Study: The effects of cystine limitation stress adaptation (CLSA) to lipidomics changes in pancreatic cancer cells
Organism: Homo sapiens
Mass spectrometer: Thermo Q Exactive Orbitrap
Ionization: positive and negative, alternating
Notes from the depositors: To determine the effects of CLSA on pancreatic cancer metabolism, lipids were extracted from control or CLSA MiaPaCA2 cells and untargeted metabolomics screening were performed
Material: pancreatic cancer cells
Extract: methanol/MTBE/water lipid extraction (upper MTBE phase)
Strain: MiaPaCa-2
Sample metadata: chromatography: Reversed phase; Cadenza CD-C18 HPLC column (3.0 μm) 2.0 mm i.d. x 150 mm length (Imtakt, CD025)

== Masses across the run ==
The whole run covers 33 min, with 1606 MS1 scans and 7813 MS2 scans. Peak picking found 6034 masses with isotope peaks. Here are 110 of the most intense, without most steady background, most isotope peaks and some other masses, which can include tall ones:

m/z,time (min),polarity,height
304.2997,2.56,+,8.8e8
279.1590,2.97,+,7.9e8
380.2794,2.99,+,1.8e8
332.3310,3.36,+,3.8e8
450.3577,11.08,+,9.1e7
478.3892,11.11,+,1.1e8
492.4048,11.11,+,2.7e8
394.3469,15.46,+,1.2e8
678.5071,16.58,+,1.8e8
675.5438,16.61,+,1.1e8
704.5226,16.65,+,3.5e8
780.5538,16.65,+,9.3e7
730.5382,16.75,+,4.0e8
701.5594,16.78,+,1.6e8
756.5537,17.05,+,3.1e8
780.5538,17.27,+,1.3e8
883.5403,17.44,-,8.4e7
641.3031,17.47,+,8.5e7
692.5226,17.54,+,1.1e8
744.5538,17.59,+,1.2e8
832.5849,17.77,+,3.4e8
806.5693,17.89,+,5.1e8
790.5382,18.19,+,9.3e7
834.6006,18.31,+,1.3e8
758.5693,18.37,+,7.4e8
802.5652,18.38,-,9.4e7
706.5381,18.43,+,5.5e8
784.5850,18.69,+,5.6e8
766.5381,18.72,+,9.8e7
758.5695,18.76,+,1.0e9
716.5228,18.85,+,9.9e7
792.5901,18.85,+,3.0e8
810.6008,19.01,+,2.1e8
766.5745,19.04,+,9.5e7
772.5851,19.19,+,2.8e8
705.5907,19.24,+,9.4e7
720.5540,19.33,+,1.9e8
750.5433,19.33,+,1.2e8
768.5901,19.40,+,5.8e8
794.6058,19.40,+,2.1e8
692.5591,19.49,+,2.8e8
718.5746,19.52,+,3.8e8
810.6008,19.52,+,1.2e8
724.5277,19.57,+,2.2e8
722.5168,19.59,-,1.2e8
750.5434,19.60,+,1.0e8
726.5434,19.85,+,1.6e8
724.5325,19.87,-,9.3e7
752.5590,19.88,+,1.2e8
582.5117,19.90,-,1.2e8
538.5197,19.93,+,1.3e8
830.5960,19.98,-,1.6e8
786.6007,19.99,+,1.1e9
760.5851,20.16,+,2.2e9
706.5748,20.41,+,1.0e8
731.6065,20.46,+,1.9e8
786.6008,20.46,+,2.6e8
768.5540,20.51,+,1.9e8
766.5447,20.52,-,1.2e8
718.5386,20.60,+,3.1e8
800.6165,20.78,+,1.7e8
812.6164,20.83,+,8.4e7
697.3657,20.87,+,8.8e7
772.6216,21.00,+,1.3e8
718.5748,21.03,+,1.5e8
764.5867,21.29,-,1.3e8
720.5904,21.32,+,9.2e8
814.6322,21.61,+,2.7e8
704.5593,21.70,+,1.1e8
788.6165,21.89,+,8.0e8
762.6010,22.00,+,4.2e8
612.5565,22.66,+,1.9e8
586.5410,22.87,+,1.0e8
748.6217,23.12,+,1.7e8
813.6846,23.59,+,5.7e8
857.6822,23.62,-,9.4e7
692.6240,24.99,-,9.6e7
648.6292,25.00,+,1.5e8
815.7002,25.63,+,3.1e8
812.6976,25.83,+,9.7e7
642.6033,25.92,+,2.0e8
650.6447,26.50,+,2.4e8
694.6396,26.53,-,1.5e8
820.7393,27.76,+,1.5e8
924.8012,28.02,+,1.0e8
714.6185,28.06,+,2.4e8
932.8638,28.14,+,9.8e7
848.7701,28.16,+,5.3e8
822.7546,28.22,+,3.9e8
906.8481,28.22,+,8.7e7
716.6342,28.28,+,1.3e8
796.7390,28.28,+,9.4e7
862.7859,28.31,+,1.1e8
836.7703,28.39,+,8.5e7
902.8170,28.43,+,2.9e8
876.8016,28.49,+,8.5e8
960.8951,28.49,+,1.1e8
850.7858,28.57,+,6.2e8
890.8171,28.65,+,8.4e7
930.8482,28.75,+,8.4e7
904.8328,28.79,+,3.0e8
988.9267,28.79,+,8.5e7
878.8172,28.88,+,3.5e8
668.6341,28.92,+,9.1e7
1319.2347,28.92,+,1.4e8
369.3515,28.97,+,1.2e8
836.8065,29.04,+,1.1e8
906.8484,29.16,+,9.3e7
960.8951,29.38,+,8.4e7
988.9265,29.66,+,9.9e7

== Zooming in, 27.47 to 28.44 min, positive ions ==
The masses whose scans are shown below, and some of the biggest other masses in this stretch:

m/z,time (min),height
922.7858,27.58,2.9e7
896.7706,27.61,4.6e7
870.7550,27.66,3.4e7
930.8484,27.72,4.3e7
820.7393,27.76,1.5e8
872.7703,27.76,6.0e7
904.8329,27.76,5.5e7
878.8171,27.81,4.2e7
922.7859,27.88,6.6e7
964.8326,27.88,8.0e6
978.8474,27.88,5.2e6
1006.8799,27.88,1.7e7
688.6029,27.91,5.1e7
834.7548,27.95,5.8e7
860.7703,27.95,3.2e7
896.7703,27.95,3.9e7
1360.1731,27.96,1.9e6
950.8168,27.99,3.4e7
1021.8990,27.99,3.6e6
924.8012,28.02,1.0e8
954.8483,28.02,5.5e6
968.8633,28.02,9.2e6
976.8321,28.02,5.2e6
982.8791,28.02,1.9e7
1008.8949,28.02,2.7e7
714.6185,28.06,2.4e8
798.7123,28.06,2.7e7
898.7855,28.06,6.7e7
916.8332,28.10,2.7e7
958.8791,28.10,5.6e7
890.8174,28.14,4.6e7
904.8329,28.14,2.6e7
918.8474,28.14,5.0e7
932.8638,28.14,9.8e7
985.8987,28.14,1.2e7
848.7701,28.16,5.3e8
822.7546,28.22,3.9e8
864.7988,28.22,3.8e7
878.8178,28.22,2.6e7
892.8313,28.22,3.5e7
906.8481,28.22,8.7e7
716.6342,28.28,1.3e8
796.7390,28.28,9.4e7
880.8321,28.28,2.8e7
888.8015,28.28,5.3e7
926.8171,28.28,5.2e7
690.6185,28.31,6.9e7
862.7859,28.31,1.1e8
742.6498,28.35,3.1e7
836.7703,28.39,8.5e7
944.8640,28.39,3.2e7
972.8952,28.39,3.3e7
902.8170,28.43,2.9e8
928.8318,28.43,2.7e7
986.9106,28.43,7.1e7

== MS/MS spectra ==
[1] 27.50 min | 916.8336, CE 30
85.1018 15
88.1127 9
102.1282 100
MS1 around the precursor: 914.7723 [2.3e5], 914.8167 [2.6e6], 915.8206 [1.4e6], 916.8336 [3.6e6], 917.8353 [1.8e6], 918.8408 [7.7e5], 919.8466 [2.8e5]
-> Ion formula C58H110NO6+; adduct and structure open. Class: Glycerolipids.
Annotated peaks:
- 85.1018 C6H13+

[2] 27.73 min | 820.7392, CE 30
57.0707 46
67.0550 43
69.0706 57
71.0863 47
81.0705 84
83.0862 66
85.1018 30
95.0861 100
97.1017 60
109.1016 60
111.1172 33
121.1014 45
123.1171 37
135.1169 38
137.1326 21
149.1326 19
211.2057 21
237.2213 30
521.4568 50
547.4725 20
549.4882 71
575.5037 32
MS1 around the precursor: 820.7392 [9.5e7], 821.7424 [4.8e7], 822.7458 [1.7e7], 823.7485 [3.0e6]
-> [M+NH4]+ of TG 48:2, C51H94O6 (rule-based lipid annotation). Sum composition; the individual chains are not resolved.
Annotated peaks:
- 57.0707 C4H9+
- 67.0550 C5H7+
- 69.0706 C5H9+
- 71.0863 C5H11+
- 81.0705 C6H9+
- 83.0862 C6H11+
- 85.1018 C6H13+
- 95.0861 C7H11+
- 97.1017 C7H13+
- 109.1016 C8H13+
- 111.1172 C8H15+
- 121.1014 C9H13+
- 123.1171 C9H15+
- 135.1169 C10H15+
- 137.1326 C10H17+
- 149.1326 C11H17+
- 211.2057 C14H27O+
- 237.2213 C16H29O+
- 521.4568 C33H61O4+
- 547.4725 C35H63O4+
- 549.4882 C35H65O4+
- 575.5037 C37H67O4+

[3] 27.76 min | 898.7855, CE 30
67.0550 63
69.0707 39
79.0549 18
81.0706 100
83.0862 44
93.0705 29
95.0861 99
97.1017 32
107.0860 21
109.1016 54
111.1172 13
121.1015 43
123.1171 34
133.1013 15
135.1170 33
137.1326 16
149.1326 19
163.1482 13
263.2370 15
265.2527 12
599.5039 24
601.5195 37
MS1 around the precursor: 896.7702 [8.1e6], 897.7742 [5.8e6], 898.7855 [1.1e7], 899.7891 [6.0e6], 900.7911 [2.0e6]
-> Ion C57H104NO6+, likely [M+NH4]+ of C57H100O6; structure open. Class: Glycerolipids.
Annotated peaks:
- 67.0550 C5H7+
- 69.0707 C5H9+
- 79.0549 C6H7+
- 81.0706 C6H9+
- 83.0862 C6H11+
- 93.0705 C7H9+
- 95.0861 C7H11+
- 97.1017 C7H13+
- 107.0860 C8H11+
- 109.1016 C8H13+
- 111.1172 C8H15+
- 121.1015 C9H13+
- 123.1171 C9H15+
- 133.1013 C10H13+
- 135.1170 C10H15+
- 137.1326 C10H17+
- 149.1326 C11H17+
- 163.1482 C12H19+
- 263.2370 C18H31O+
- 265.2527 C18H33O+
- 599.5039 C39H67O4+
- 601.5195 C39H69O4+

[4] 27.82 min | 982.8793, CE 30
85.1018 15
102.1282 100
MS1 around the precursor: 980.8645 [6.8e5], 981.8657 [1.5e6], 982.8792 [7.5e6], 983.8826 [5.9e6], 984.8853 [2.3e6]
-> Ion formula C63H116NO6+; adduct and structure open. Class: Glycerolipids.
Annotated peaks:
- 85.1018 C6H13+

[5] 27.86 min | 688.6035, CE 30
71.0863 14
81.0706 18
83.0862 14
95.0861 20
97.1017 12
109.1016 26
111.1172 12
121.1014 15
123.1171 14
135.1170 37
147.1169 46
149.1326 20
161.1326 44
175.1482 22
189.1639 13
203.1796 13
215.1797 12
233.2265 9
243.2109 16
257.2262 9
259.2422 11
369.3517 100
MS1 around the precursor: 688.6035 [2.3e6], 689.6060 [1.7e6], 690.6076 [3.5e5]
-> Lipid: CE 20:5 (C47H74O2, [M+NH4]+). Double-bond position and branching are not determined.
Annotated peaks:
- 71.0863 C5H11+
- 81.0706 C6H9+
- 83.0862 C6H11+
- 95.0861 C7H11+
- 97.1017 C7H13+
- 109.1016 C8H13+
- 111.1172 C8H15+
- 121.1014 C9H13+
- 123.1171 C9H15+
- 135.1170 C10H15+
- 147.1169 C11H15+
- 149.1326 C11H17+
- 161.1326 C12H17+
- 175.1482 C13H19+
- 189.1639 C14H21+
- 203.1796 C15H23+
- 215.1797 C16H23+
- 233.2265 C17H29+
- 243.2109 C18H27+
- 257.2262 C19H29+
- 259.2422 C19H31+
- 369.3517 C27H45+

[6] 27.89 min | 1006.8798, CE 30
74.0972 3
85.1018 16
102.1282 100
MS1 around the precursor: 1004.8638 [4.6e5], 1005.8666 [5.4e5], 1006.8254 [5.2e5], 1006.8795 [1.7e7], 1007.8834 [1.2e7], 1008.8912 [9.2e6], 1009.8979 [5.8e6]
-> Ion formula probably C65H116NO6+.
Annotated peaks:
- 85.1018 C6H13+

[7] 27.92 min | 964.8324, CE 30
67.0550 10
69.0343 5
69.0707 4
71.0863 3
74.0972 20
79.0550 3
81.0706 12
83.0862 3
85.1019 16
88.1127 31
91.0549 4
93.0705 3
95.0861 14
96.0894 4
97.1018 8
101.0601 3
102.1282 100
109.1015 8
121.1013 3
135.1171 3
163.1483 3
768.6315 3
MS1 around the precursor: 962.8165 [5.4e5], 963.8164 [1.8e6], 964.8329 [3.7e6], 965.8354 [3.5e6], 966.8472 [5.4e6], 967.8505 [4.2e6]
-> Ion formula C62H110NO6+; adduct and structure open.
Annotated peaks:
- 67.0550 C5H7+
- 69.0343 C4H5O+
- 69.0707 C5H9+
- 81.0706 C6H9+
- 85.1019 C6H13+
- 95.0861 C7H11+
- 97.1018 C7H13+
- 109.1015 C8H13+

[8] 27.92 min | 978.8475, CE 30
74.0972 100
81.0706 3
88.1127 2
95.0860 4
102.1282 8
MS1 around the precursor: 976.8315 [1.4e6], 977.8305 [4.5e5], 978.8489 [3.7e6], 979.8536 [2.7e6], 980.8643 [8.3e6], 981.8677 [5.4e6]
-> Ion formula C63H112NO6+; adduct and structure open. Class: Glycerolipids.

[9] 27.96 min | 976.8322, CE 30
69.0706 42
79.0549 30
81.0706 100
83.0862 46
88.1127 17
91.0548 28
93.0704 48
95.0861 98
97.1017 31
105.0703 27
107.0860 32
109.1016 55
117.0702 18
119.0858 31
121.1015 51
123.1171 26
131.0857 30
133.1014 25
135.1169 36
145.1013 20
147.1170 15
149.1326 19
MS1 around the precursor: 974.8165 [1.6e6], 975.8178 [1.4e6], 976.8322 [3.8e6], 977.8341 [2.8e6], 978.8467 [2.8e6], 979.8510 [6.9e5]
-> Ion C63H110NO6+, likely [M+NH4]+ of C63H106O6; structure open. Class: Glycerolipids.
Annotated peaks:
- 69.0706 C5H9+
- 79.0549 C6H7+
- 81.0706 C6H9+
- 83.0862 C6H11+
- 91.0548 C7H7+
- 93.0704 C7H9+
- 95.0861 C7H11+
- 97.1017 C7H13+
- 105.0703 C8H9+
- 107.0860 C8H11+
- 109.1016 C8H13+
- 117.0702 C9H9+
- 119.0858 C9H11+
- 121.1015 C9H13+
- 123.1171 C9H15+
- 131.0857 C10H11+
- 133.1014 C10H13+
- 135.1169 C10H15+
- 145.1013 C11H13+
- 147.1170 C11H15+
- 149.1326 C11H17+

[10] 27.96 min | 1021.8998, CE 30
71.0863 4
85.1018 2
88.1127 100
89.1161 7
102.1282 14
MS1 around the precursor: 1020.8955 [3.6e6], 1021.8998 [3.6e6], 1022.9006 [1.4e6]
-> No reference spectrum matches. Formula: undetermined. Low-mass fragments fit 102.1282 C6H16N+, 88.1127 C5H14N+.

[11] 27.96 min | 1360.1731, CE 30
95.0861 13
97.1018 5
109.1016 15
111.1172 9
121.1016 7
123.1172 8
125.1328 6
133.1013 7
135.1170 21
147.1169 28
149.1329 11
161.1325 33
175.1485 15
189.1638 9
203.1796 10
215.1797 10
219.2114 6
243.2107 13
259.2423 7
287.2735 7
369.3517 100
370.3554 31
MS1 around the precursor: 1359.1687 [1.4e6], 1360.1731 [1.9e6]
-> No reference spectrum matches. Formula: undetermined. Low-mass fragments fit 161.1325 C12H17+, 149.1329 C11H17+, 147.1169 C11H15+, 135.1170 C10H15+, 133.1013 C10H13+, 125.1328 C9H17+, 123.1172 C9H15+, 121.1016 C9H13+, 111.1172 C8H15+, 109.1016 C8H13+, 97.1018 C7H13+, 95.0861 C7H11+.

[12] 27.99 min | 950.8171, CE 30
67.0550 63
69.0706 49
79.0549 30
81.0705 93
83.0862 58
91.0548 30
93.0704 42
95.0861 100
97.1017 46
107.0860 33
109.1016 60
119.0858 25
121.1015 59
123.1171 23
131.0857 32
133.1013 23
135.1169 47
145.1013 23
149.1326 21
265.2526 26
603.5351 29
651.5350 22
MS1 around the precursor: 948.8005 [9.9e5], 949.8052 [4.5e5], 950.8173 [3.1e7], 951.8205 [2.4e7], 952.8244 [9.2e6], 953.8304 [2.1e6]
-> Lipid: TG 58:7 (C61H104O6, [M+NH4]+).
Annotated peaks:
- 67.0550 C5H7+
- 69.0706 C5H9+
- 79.0549 C6H7+
- 81.0705 C6H9+
- 83.0862 C6H11+
- 91.0548 C7H7+
- 93.0704 C7H9+
- 95.0861 C7H11+
- 97.1017 C7H13+
- 107.0860 C8H11+
- 109.1016 C8H13+
- 119.0858 C9H11+
- 121.1015 C9H13+
- 123.1171 C9H15+
- 131.0857 C10H11+
- 133.1013 C10H13+
- 135.1169 C10H15+
- 145.1013 C11H13+
- 149.1326 C11H17+
- 265.2526 C18H33O+
- 603.5351 C39H71O4+
- 651.5350 C43H71O4+

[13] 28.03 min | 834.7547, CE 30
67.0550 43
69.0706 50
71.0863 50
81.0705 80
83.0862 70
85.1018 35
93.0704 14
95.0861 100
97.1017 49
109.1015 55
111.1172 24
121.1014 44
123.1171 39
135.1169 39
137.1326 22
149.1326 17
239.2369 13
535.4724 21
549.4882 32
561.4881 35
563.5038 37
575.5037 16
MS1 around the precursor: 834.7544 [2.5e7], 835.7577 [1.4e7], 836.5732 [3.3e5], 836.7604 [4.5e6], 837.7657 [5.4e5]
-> Lipid: TG 49:2 (C52H96O6, [M+NH4]+). Sum composition; the individual chains are not resolved.
Annotated peaks:
- 67.0550 C5H7+
- 69.0706 C5H9+
- 71.0863 C5H11+
- 81.0705 C6H9+
- 83.0862 C6H11+
- 85.1018 C6H13+
- 93.0704 C7H9+
- 95.0861 C7H11+
- 97.1017 C7H13+
- 109.1015 C8H13+
- 111.1172 C8H15+
- 121.1014 C9H13+
- 123.1171 C9H15+
- 135.1169 C10H15+
- 137.1326 C10H17+
- 149.1326 C11H17+
- 239.2369 C16H31O+
- 535.4724 C34H63O4+
- 549.4882 C35H65O4+
- 561.4881 C36H65O4+
- 563.5038 C36H67O4+
- 575.5037 C37H67O4+

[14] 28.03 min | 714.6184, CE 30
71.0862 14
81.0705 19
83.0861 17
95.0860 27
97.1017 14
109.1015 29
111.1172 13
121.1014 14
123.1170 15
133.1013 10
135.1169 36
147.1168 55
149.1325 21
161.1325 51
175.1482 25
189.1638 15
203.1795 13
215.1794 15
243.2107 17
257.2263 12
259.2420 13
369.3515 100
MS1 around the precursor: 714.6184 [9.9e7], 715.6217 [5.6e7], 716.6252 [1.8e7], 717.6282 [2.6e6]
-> cholesteryl ester; CE 22:6; C49H76O2; [M+NH4]+.
Annotated peaks:
- 71.0862 C5H11+
- 81.0705 C6H9+
- 83.0861 C6H11+
- 95.0860 C7H11+
- 97.1017 C7H13+
- 109.1015 C8H13+
- 111.1172 C8H15+
- 121.1014 C9H13+
- 123.1170 C9H15+
- 133.1013 C10H13+
- 135.1169 C10H15+
- 147.1168 C11H15+
- 149.1325 C11H17+
- 161.1325 C12H17+
- 175.1482 C13H19+
- 189.1638 C14H21+
- 203.1795 C15H23+
- 215.1794 C16H23+
- 243.2107 C18H27+
- 257.2263 C19H29+
- 259.2420 C19H31+
- 369.3515 C27H45+

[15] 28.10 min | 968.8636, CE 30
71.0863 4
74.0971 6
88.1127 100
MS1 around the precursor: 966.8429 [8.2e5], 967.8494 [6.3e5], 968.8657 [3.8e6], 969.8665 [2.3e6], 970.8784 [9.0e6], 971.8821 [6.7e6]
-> Ion formula probably C62H114NO6+.
Annotated peaks:
- 71.0863 C5H11+

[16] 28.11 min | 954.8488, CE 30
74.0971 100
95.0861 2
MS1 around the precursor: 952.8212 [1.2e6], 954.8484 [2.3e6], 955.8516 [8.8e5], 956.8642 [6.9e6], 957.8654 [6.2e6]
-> Ion formula probably C61H112NO6+.

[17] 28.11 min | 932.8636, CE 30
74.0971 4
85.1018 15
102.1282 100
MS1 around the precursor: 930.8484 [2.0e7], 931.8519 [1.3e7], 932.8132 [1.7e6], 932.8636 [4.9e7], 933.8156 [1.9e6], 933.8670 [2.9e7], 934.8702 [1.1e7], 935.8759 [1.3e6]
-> Ion formula probably C59H114NO6+.
Annotated peaks:
- 85.1018 C6H13+

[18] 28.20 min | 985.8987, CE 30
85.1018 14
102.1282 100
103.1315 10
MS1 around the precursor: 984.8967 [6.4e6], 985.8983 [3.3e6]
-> Ion formula probably C63H118NO6+. What was isolated is the M+1 isotope of that ion.

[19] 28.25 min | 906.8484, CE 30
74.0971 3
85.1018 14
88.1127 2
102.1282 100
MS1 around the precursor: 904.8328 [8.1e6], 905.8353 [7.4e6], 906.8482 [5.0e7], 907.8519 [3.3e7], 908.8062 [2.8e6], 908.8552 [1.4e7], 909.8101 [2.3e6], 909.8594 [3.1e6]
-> Ion formula probably C57H112NO6+. Class: Glycerolipids.
Annotated peaks:
- 85.1018 C6H13+

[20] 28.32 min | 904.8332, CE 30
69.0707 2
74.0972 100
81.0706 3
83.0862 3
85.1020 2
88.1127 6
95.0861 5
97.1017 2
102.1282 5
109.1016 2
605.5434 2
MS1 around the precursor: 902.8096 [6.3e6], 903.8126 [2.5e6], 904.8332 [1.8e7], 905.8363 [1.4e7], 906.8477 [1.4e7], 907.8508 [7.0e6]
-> Ion formula probably C57H110NO6+.
Annotated peaks:
- 95.0861 C7H11+

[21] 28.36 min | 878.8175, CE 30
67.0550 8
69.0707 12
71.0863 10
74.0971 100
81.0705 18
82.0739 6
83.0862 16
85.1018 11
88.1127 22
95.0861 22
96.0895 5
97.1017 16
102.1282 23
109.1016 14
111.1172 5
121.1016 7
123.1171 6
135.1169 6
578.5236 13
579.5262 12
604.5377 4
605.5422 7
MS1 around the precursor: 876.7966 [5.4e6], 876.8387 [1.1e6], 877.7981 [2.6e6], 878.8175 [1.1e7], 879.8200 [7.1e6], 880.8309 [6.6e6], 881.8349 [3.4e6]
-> Ion formula C55H108NO6+; adduct and structure open. Class: Glycerolipids. A better scan would help confirm this.
Annotated peaks:
- 67.0550 C5H7+
- 69.0707 C5H9+
- 71.0863 C5H11+
- 81.0705 C6H9+
- 83.0862 C6H11+
- 85.1018 C6H13+
- 95.0861 C7H11+
- 97.1017 C7H13+
- 109.1016 C8H13+
- 111.1172 C8H15+
- 121.1016 C9H13+
- 123.1171 C9H15+
- 135.1169 C10H15+

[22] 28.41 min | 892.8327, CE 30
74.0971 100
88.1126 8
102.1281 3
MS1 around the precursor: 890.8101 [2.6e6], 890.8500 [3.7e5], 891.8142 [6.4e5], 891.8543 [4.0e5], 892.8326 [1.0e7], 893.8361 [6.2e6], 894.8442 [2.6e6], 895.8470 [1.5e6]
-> Ion formula probably C56H110NO6+. Class: Glycerolipids.

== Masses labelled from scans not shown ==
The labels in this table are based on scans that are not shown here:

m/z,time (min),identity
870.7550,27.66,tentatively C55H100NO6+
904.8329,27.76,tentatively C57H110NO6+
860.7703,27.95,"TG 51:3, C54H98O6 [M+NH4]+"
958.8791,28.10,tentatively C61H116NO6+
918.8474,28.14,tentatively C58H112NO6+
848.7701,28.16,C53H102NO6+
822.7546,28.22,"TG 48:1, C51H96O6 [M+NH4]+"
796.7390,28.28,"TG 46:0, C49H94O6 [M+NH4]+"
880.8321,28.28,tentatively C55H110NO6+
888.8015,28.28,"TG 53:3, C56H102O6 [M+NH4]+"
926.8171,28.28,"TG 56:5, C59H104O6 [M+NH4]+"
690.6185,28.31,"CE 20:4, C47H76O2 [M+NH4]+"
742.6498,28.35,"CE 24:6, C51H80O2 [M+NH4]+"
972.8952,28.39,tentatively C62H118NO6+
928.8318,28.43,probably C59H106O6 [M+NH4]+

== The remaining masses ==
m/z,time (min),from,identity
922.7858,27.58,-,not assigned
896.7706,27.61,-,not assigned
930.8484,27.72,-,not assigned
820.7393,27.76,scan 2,"TG 48:2, C51H94O6 [M+NH4]+"
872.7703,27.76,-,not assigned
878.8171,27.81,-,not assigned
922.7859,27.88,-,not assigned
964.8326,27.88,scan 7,C62H110NO6+
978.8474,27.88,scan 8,C63H112NO6+
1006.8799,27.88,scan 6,tentatively C65H116NO6+
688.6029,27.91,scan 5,"CE 20:5, C47H74O2 [M+NH4]+"
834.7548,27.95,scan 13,"TG 49:2, C52H96O6 [M+NH4]+"
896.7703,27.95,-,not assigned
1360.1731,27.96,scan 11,not assigned
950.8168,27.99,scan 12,"TG 58:7, C61H104O6 [M+NH4]+"
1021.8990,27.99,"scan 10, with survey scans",probably an isotope peak of 1020.8951
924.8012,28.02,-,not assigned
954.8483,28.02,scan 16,tentatively C61H112NO6+
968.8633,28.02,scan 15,tentatively C62H114NO6+
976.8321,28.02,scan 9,probably C63H106O6 [M+NH4]+
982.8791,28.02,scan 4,C63H116NO6+
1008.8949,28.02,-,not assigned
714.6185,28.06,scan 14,"CE 22:6, C49H76O2 [M+NH4]+"
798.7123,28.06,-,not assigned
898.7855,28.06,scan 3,probably C57H100O6 [M+NH4]+
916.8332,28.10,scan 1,C58H110NO6+
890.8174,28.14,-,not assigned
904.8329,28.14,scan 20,tentatively C57H110NO6+
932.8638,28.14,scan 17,tentatively C59H114NO6+
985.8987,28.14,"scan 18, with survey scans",probably an isotope peak of 984.8939
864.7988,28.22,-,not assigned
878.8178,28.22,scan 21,probably C55H108NO6+
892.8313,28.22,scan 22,tentatively C56H110NO6+
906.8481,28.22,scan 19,tentatively C57H112NO6+
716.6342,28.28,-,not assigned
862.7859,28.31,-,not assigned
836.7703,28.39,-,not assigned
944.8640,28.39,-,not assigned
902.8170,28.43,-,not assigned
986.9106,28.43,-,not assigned